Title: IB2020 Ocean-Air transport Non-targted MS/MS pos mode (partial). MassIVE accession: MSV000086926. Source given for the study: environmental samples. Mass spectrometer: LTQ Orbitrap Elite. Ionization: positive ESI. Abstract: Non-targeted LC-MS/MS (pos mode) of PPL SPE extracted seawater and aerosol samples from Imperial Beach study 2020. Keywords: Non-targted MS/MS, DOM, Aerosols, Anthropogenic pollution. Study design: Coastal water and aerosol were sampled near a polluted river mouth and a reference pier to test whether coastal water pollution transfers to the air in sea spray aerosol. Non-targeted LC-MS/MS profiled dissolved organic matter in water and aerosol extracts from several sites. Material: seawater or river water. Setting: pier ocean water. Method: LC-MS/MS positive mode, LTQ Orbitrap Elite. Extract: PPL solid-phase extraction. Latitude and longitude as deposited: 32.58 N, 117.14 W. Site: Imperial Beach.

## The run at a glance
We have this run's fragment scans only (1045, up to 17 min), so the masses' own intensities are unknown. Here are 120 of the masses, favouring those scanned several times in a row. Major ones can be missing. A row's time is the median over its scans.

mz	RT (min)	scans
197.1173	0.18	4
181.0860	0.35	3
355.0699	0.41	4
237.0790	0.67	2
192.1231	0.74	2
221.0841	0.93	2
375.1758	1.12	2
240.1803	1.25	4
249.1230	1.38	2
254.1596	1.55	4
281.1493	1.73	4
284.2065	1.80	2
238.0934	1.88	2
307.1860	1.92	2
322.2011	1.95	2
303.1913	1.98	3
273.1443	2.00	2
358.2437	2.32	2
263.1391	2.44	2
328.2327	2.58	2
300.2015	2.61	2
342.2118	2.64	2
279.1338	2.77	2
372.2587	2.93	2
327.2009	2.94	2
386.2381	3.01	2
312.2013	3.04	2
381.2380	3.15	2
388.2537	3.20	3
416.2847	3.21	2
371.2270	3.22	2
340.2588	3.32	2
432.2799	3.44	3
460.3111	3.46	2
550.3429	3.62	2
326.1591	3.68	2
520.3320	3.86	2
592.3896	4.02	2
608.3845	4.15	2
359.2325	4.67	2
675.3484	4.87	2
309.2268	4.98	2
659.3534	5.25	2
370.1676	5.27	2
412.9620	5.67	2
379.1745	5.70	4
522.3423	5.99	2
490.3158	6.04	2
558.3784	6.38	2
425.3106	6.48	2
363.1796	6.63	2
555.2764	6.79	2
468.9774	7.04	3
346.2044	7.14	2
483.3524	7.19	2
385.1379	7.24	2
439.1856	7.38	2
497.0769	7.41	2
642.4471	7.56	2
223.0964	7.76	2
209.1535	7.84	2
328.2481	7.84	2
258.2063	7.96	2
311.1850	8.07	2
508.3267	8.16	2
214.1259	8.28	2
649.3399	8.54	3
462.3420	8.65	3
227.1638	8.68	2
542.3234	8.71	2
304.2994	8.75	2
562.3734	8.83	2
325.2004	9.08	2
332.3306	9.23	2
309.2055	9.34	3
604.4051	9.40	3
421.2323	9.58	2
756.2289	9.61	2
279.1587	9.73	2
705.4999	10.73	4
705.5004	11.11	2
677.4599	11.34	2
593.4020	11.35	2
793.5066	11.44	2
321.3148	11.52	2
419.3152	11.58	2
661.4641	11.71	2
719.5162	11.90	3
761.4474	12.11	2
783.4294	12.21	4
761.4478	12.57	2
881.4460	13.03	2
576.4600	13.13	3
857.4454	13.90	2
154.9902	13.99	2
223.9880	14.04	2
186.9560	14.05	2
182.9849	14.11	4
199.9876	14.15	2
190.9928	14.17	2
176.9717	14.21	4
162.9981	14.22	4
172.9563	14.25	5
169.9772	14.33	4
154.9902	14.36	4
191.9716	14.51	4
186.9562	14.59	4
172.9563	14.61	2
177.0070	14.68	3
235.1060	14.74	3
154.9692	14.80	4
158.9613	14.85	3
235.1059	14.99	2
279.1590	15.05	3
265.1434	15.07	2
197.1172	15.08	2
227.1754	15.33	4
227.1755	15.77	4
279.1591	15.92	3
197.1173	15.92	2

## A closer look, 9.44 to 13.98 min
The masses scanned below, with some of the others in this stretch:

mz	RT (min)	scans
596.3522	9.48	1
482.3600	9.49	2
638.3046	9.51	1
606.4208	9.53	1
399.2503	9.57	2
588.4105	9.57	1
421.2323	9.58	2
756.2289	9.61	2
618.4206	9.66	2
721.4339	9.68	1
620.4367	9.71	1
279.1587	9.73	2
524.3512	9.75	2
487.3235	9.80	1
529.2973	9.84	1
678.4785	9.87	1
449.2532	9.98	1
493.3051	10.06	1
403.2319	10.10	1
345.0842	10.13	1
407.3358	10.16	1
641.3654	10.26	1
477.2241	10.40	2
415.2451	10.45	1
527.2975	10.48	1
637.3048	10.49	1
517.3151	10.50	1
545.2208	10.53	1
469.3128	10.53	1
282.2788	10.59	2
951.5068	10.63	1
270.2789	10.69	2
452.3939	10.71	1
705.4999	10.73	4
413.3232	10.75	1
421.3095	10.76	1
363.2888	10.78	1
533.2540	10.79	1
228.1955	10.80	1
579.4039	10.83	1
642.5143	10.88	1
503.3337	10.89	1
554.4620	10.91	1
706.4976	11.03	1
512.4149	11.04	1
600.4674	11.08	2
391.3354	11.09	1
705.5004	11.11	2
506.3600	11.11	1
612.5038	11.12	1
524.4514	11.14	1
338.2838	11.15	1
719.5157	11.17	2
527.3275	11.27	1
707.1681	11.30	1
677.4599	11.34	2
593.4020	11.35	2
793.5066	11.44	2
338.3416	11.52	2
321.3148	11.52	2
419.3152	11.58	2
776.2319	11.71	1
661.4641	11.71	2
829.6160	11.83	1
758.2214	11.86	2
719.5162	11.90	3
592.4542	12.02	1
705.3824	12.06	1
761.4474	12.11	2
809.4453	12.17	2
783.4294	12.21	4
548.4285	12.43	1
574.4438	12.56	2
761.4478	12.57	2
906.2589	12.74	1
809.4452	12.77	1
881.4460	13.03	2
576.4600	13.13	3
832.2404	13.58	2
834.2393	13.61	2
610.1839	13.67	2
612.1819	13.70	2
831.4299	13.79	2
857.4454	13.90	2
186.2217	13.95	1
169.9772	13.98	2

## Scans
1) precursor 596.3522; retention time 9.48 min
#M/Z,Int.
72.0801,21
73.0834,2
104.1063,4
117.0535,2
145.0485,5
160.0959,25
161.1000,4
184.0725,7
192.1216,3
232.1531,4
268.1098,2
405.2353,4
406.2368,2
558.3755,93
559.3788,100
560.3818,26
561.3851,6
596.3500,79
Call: Small ions: 160.0959 C7H14NO3+, 72.0801 C4H10N+.

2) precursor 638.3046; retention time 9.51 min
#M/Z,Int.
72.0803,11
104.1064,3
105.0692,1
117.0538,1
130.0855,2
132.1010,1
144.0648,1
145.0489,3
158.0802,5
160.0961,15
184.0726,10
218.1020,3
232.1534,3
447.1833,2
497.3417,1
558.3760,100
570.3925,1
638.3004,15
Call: Small ions: 160.0961 C7H14NO3+, 158.0802 C7H12NO3+, 72.0803 C4H10N+.

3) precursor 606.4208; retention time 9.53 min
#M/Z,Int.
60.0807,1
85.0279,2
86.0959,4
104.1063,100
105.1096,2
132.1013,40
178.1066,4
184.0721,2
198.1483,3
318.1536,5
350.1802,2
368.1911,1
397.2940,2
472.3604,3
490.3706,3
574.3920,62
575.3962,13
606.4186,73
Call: Candidate ion formulas, none certain: C31H60NO10+ 0.80. Assuming C31H60NO10+: peaks explained: 574.3920 C30H56NO9+, 318.1536 C14H24NO7+, 178.1066 C7H16NO4+. Mass differences fit CH4O to 574.3920.

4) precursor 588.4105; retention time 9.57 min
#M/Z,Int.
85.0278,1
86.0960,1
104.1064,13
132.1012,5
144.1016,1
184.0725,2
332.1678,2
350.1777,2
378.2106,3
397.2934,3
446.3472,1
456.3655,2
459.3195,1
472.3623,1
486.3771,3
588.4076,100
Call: Candidate ion formulas, none certain: C31H58NO9+ 0.70. Assuming C31H58NO9+: fragments: 486.3771 C27H52NO6+, 472.3623 C26H50NO6+, 456.3655 C26H50NO5+, 397.2934 C23H41O5+, 378.2106 C17H32NO8+, 332.1678 C15H26NO7+, 85.0278 C4H5O2+. Mass differences fit C5H8O4 to 456.3655.

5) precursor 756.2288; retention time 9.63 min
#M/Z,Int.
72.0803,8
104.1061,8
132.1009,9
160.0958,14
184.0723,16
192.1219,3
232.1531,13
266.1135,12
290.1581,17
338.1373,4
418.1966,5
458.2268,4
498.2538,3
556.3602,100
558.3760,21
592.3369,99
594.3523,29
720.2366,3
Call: Small ions: 160.0958 C7H14NO3+, 132.1009 C6H14NO2+, 104.1061 C5H14NO+, 72.0803 C4H10N+.

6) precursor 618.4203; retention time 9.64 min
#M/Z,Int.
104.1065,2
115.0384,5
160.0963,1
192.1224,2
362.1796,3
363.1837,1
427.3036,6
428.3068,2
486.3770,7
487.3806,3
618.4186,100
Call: Mass differences fit C5H8O4 to 486.3770. Small ions: 160.0963 C7H14NO3+, 115.0384 C5H7O3+, 104.1065 C5H14NO+.

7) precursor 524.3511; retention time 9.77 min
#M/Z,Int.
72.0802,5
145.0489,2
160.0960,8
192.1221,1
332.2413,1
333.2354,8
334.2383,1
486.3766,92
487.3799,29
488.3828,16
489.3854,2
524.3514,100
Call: Small ions: 160.0960 C7H14NO3+, 72.0802 C4H10N+.

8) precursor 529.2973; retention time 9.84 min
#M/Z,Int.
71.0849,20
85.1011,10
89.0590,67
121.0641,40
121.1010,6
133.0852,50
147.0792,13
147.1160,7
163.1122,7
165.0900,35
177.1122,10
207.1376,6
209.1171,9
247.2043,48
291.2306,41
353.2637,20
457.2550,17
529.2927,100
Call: Mass differences fit C6H8O6 to 353.2637. Small ions: 147.1160 C11H15+, 147.0792 C10H11O+, 133.0852 C6H13O3+, 121.1010 C9H13+, 121.0641 C8H9O+, 89.0590 C4H9O2+, 85.1011 C6H13+, 71.0849 C5H11+.

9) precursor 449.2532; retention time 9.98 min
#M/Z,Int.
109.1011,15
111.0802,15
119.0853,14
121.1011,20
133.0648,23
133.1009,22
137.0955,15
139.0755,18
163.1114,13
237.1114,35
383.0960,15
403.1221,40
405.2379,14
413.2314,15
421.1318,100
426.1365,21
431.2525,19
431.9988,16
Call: Tentative composition C25H37O7+. Estimated probability 0.81.
Peak formulas, by exact mass:
109.1011 C8H13+
111.0802 C7H11O+
119.0853 C9H11+
121.1011 C9H13+
133.0648 C9H9O+
133.1009 C10H13+
137.0955 C9H13O+
139.0755 C8H11O2+
163.1114 C11H15O+
237.1114 C13H17O4+
413.2314 C25H33O5+ loss of 2 H2O

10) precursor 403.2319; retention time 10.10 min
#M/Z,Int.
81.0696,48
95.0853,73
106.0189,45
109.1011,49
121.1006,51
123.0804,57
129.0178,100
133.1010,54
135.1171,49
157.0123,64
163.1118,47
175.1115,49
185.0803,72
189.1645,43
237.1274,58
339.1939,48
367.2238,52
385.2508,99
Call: Tentative composition C20H35O8+. Estimated probability 0.81.
Peak formulas, by exact mass:
81.0696 C6H9+
95.0853 C7H11+
109.1011 C8H13+
121.1006 C9H13+
123.0804 C8H11O+
129.0178 C5H5O4+
133.1010 C10H13+
135.1171 C10H15+
157.0123 C6H5O5+
163.1118 C11H15O+
175.1115 C12H15O+
185.0803 C9H13O4+

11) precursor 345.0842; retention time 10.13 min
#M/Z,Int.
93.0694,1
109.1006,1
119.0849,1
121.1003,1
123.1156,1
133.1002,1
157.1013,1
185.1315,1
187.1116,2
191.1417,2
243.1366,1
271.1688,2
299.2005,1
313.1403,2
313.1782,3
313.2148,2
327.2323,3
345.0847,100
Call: Small ions: 133.1002 C10H13+, 121.1003 C9H13+, 119.0849 C9H11+, 109.1006 C8H13+, 93.0694 C7H9+.

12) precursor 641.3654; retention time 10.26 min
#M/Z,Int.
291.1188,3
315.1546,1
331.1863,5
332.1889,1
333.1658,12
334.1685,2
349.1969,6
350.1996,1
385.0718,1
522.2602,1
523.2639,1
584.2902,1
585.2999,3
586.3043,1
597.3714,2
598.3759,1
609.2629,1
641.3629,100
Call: C35H54NaO9+; most likely C35H54O9 as [M+Na]+. No structure assigned. Estimated probability 0.83.
Peak formulas, by exact mass:
291.1188 C14H20NaO5+
315.1546 C17H24NaO4+
331.1863 C18H28NaO4+
333.1658 C17H26NaO5+
349.1969 C18H30NaO5+
585.2999 C31H46NaO9+ loss of C4H8
597.3714 C34H54NaO7+ loss of CO2
641.3629 precursor

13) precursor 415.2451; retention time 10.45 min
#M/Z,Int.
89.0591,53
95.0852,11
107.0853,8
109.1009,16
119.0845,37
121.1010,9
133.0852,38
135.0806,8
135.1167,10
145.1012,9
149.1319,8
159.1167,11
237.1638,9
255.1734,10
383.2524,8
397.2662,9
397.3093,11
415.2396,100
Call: Small ions: 149.1319 C11H17+, 133.0852 C6H13O3+, 121.1010 C9H13+, 119.0845 C9H11+, 109.1009 C8H13+, 107.0853 C8H11+, 95.0852 C7H11+, 89.0591 C4H9O2+.

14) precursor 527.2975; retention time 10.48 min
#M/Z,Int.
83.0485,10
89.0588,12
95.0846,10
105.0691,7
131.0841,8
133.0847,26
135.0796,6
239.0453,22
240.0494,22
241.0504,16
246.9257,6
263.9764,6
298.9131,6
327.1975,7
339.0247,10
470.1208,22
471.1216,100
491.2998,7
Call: Tentative composition C29H44NaO7+. This ion alone may not settle the call.

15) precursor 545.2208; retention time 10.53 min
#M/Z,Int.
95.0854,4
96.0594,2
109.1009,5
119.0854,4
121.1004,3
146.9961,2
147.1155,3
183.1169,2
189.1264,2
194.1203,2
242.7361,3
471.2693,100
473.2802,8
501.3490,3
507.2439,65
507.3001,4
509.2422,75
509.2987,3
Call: Mass differences fit HCl to 509.2422. Small ions: 109.1009 C8H13+.

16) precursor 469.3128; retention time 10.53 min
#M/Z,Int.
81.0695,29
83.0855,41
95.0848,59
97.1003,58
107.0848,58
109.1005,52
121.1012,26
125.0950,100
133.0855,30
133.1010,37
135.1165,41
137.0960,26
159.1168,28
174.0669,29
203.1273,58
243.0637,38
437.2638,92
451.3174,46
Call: Small ions: 135.1165 C10H15+, 133.1010 C10H13+, 133.0855 C6H13O3+, 125.0950 C8H13O+, 109.1005 C8H13+, 107.0848 C8H11+, 97.1003 C7H13+, 95.0848 C7H11+, 83.0855 C6H11+, 81.0695 C6H9+.

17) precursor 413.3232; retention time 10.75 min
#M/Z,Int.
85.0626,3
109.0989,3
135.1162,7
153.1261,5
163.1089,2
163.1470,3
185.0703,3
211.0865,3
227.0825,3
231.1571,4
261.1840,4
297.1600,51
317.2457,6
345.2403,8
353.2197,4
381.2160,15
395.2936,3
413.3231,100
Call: The ion is C22H46NaO5+. This ion alone may not settle the call.

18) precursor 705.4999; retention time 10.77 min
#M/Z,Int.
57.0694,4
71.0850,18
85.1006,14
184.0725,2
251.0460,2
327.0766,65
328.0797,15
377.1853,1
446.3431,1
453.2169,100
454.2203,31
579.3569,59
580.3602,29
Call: C45H70O4P+; most likely C45H69O4P as [M+H]+. No structure assigned. Estimated probability 0.72. Likely class: Organic phosphoric acids and derivatives.
Candidates for C45H69O4P [M+H]+, with the chance of each:
tris(4-nonylphenyl) phosphate, CCCCCCCCCc1ccc(OP(=O)(Oc2ccc(CCCCCCCCC)cc2)Oc2ccc(CCCCCCCCC)cc2)cc1, p=0.09
tris(2-nonylphenyl) phosphate, CCCCCCCCCc1ccccc1OP(=O)(Oc1ccccc1CCCCCCCCC)Oc1ccccc1CCCCCCCCC, p=0.08
tris[2-(7-methyloctyl)phenyl] phosphate, CC(C)CCCCCCc1ccccc1OP(=O)(Oc1ccccc1CCCCCCC(C)C)Oc1ccccc1CCCCCCC(C)C, p=0.04
none of these, p=0.79
Peak formulas, by exact mass:
71.0850 C5H11+
85.1006 C6H13+
327.0766 C18H16O4P+
453.2169 C27H34O4P+
579.3569 C36H52O4P+

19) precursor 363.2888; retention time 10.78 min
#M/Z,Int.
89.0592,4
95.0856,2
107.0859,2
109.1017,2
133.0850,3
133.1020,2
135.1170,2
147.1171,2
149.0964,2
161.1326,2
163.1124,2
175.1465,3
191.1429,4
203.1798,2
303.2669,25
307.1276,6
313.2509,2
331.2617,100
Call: C23H39O3+; most likely C23H38O3 as [M+H]+. No structure assigned. Estimated probability 0.87.
Peak formulas, by exact mass:
303.2669 C21H35O+ loss of C2H4O2
331.2617 C22H35O2+ loss of CH4O

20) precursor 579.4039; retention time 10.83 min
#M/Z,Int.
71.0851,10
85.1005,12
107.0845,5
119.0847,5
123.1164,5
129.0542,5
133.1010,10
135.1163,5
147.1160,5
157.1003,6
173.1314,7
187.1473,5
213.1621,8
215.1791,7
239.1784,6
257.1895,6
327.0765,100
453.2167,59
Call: Small ions: 173.1314 C13H17+, 157.1003 C12H13+, 147.1160 C11H15+, 133.1010 C10H13+, 129.0542 C6H9O3+, 85.1005 C6H13+, 71.0851 C5H11+.

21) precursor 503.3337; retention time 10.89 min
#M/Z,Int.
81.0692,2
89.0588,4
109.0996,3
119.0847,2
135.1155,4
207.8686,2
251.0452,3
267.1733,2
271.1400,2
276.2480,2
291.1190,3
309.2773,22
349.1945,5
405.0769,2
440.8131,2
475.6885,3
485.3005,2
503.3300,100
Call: Tentative composition C25H52KO7+. This ion alone may not settle the call.

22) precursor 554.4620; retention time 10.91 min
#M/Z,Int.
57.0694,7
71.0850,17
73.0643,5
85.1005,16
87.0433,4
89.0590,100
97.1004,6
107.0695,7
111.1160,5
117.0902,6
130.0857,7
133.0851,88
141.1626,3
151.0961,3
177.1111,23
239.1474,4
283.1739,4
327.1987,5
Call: [M+NH4]+ of C29H60O8; a weak lead is CCCCCCCCCCCCCCCOCCOCCOCCOCCOCCOCCOCCO or something close to it. Estimated probability 0.64. Likely class: Organooxygen compounds.
Peak formulas, by exact mass:
57.0694 C4H9+
71.0850 C5H11+
73.0643 C4H9O+
85.1005 C6H13+
87.0433 C4H7O2+
97.1004 C7H13+
107.0695 C4H11O3+
111.1160 C8H15+
117.0902 C6H13O2+
239.1474 C10H23O6+
283.1739 C12H27O7+
327.1987 C14H31O8+

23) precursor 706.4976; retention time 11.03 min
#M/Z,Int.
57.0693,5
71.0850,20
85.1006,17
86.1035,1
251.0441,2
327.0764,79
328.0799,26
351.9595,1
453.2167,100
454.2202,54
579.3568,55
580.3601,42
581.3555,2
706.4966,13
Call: Small ions: 85.1006 C6H13+, 71.0850 C5H11+.

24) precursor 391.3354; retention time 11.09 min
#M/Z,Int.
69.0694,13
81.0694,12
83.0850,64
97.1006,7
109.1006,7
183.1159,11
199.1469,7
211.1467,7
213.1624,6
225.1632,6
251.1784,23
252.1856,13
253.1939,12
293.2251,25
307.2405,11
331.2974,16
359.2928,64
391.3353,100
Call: The ion is C29H43+. Estimated probability 0.99. Likely class: Steroids and steroid derivatives.
Candidates for C29H46O2 [M+H-2H2O]+, with the chance of each:
CCC(C=CC(C)C1CC=C2C3=C(CCC21C)C1(C)CCC(O)CC1(O)CC3)C(C)C, p=0.10
none of these, p=0.90
Peak formulas, by exact mass:
69.0694 C5H9+
81.0694 C6H9+
83.0850 C6H11+
97.1006 C7H13+
109.1006 C8H13+
183.1159 C14H15+
199.1469 C15H19+
211.1467 C16H19+
213.1624 C16H21+
225.1632 C17H21+
251.1784 C19H23+
252.1856 C19H24+•
253.1939 C19H25+
293.2251 C22H29+ loss of C7H14
307.2405 C23H31+ loss of C6H12
391.3353 precursor

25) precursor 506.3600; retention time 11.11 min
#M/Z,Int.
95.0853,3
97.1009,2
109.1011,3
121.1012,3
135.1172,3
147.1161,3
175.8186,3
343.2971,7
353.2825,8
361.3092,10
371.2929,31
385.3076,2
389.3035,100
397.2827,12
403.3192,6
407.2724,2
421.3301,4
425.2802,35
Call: Candidate ion formulas, none certain: C26H53NO6P+ 0.70. The first would be C26H52NO6P as [M+H]+. Assuming C26H53NO6P+: assigned ions: 425.2802 C24H42O4P+, 403.3192 C26H43O3+, 389.3035 C25H41O3+, 371.2929 C25H39O2+, 361.3092 C24H41O2+, 353.2825 C25H37O+, 343.2971 C24H39O+.

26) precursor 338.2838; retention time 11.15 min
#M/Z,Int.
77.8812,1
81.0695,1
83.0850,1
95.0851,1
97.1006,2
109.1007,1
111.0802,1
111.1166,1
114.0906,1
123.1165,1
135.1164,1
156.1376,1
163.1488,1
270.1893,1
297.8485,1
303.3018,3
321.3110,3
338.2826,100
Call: Small ions: 135.1164 C10H15+, 123.1165 C9H15+, 114.0906 C6H12NO+, 111.1166 C8H15+, 111.0802 C7H11O+, 109.1007 C8H13+, 97.1006 C7H13+, 95.0851 C7H11+, 83.0850 C6H11+, 81.0695 C6H9+.

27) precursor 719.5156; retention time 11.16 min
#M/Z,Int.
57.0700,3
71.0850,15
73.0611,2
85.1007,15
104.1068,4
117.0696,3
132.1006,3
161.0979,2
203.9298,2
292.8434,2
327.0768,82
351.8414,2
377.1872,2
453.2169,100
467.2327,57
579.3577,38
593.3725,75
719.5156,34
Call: C46H72O4P+; most likely C46H71O4P as [M+H]+. No structure assigned. Estimated probability 0.73.
Peak formulas, by exact mass:
71.0850 C5H11+
85.1007 C6H13+
327.0768 C18H16O4P+
453.2169 C27H34O4P+
467.2327 C28H36O4P+
579.3577 C36H52O4P+
593.3725 C37H54O4P+
719.5156 precursor

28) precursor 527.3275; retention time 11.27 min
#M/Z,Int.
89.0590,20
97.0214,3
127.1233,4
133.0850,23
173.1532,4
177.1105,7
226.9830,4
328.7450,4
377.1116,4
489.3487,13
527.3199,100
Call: Small ions: 173.1532 C10H21O2+, 133.0850 C6H13O3+, 89.0590 C4H9O2+.

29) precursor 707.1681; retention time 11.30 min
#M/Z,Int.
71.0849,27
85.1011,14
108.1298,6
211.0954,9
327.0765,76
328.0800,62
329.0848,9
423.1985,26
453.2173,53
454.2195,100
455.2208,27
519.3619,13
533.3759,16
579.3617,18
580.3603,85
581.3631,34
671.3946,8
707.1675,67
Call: Small ions: 85.1011 C6H13+, 71.0849 C5H11+.

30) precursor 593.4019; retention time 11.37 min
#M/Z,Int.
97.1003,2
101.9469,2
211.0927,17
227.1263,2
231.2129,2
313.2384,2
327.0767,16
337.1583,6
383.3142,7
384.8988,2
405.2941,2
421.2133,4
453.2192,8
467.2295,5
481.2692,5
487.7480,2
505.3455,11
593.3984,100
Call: The ion is C32H58NaO8+. A better scan would help confirm this.

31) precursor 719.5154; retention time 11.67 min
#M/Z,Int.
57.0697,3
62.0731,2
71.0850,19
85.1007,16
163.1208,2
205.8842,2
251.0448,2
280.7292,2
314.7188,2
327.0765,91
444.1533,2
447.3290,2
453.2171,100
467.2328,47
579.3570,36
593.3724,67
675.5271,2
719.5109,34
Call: C46H72O4P+; most likely C46H71O4P as [M+H]+. No structure assigned. Estimated probability 0.73.
Peak formulas, by exact mass:
71.0850 C5H11+
85.1007 C6H13+
327.0765 C18H16O4P+
453.2171 C27H34O4P+
467.2328 C28H36O4P+
579.3570 C36H52O4P+
593.3724 C37H54O4P+
719.5109 precursor

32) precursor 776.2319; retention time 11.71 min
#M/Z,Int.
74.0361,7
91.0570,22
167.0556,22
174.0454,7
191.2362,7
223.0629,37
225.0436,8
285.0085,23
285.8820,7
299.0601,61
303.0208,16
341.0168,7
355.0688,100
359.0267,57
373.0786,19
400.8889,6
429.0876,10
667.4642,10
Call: Likely siloxane background ion. Estimated probability 0.95.

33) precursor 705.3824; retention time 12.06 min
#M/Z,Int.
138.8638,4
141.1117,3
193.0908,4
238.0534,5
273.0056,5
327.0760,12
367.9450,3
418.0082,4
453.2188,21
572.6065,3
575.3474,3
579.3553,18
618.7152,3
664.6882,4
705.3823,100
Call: Tentative composition C36H58NaO12+. A better scan would help confirm this.

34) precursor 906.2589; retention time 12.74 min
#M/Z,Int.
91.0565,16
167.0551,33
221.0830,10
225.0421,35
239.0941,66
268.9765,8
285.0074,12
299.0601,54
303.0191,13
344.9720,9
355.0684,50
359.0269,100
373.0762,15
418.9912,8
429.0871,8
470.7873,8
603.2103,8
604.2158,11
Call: Likely siloxane background ion. Estimated probability 0.95.

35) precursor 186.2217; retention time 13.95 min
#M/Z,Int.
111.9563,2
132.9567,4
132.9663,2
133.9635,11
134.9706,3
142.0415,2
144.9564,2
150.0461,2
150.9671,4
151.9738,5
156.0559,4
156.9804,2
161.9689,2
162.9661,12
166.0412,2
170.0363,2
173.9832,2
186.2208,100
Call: Likely inorganic or metal-containing ion. Estimated probability 0.80.

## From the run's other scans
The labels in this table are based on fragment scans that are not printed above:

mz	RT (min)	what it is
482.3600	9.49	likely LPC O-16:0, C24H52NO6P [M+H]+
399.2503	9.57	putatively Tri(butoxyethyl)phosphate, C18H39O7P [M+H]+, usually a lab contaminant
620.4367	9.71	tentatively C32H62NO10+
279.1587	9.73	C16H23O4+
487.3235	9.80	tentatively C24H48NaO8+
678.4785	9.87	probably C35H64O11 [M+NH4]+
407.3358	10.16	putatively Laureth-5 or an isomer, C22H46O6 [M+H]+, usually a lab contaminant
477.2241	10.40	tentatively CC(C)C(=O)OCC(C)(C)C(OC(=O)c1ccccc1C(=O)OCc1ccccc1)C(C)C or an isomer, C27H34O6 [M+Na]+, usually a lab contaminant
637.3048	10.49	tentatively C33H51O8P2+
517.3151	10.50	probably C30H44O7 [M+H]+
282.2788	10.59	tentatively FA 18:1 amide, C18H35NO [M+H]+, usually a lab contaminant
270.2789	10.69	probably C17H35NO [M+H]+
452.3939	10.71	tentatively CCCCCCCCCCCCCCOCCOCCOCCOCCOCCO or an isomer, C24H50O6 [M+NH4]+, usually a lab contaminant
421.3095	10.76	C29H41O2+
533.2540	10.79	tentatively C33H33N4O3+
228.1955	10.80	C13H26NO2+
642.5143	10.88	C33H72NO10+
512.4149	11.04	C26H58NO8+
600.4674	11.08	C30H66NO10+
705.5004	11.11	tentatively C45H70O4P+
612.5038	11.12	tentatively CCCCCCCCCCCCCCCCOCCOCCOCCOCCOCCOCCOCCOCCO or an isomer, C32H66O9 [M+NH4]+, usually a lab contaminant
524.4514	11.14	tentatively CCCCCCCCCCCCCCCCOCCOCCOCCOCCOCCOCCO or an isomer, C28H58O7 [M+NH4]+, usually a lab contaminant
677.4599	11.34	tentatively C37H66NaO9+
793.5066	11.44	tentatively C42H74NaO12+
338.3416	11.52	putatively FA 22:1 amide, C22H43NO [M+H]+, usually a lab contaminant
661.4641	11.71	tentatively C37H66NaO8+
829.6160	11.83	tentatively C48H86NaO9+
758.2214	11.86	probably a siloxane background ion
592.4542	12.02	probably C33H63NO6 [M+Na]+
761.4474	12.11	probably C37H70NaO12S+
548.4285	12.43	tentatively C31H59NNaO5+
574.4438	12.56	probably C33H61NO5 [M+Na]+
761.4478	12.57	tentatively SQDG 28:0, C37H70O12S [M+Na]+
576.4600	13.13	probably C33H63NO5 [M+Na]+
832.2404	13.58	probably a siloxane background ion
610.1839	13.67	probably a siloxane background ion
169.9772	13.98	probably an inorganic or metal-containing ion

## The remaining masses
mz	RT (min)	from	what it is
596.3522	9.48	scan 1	unlabelled
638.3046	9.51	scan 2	unlabelled
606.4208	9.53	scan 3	unlabelled
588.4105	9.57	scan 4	unlabelled
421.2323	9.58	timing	probably [M+Na]+ of the molecule that gives 399.2503 (putatively Tri(butoxyethyl)phosphate), usually a lab contaminant
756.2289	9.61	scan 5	unlabelled
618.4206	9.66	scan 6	unlabelled
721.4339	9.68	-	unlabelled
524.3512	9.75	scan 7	unlabelled
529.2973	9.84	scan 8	unlabelled
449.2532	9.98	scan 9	tentatively C25H37O7+
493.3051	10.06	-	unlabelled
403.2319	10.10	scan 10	tentatively C20H35O8+
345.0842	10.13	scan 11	unlabelled
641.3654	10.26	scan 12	probably C35H54O9 [M+Na]+
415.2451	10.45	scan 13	unlabelled
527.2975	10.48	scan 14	tentatively C29H44NaO7+
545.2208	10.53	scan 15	unlabelled
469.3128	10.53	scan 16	unlabelled
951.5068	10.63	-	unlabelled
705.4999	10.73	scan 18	probably C45H69O4P [M+H]+
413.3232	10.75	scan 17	probably C22H46NaO5+
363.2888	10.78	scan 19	probably C23H38O3 [M+H]+
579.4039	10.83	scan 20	unlabelled
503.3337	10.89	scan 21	tentatively C25H52KO7+
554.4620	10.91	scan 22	tentatively CCCCCCCCCCCCCCCOCCOCCOCCOCCOCCOCCOCCO or an isomer, C29H60O8 [M+NH4]+, usually a lab contaminant
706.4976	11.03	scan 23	unlabelled
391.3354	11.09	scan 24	C29H43+
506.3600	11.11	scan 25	unlabelled
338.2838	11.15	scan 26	unlabelled
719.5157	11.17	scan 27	probably C46H71O4P [M+H]+
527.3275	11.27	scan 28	unlabelled
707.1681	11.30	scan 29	unlabelled
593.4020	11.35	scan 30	probably C32H58NaO8+
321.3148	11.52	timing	probably [M+H-NH3]+ of the molecule that gives 338.3416 (putatively FA 22:1 amide), usually a lab contaminant
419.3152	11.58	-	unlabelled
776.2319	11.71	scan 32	probably a siloxane background ion
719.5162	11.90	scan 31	probably C46H71O4P [M+H]+
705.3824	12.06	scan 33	tentatively C36H58NaO12+
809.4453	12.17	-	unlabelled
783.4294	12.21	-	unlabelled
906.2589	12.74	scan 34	probably a siloxane background ion
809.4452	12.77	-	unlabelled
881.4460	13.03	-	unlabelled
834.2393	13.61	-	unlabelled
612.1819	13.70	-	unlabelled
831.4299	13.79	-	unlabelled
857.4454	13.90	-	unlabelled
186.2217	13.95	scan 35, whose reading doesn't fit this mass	unlabelled

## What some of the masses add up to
- At 9.57 min, 2 masses probably come from one molecule, putatively Tri(butoxyethyl)phosphate (C18H39O7P), usually a lab contaminant: 399.2503 [M+H]+ and 421.2323 [M+Na]+.
- At 11.52 min, 2 masses probably come from one molecule, putatively FA 22:1 amide (C22H43NO), usually a lab contaminant: 338.3416 [M+H]+ and 321.3148 [M+H-NH3]+.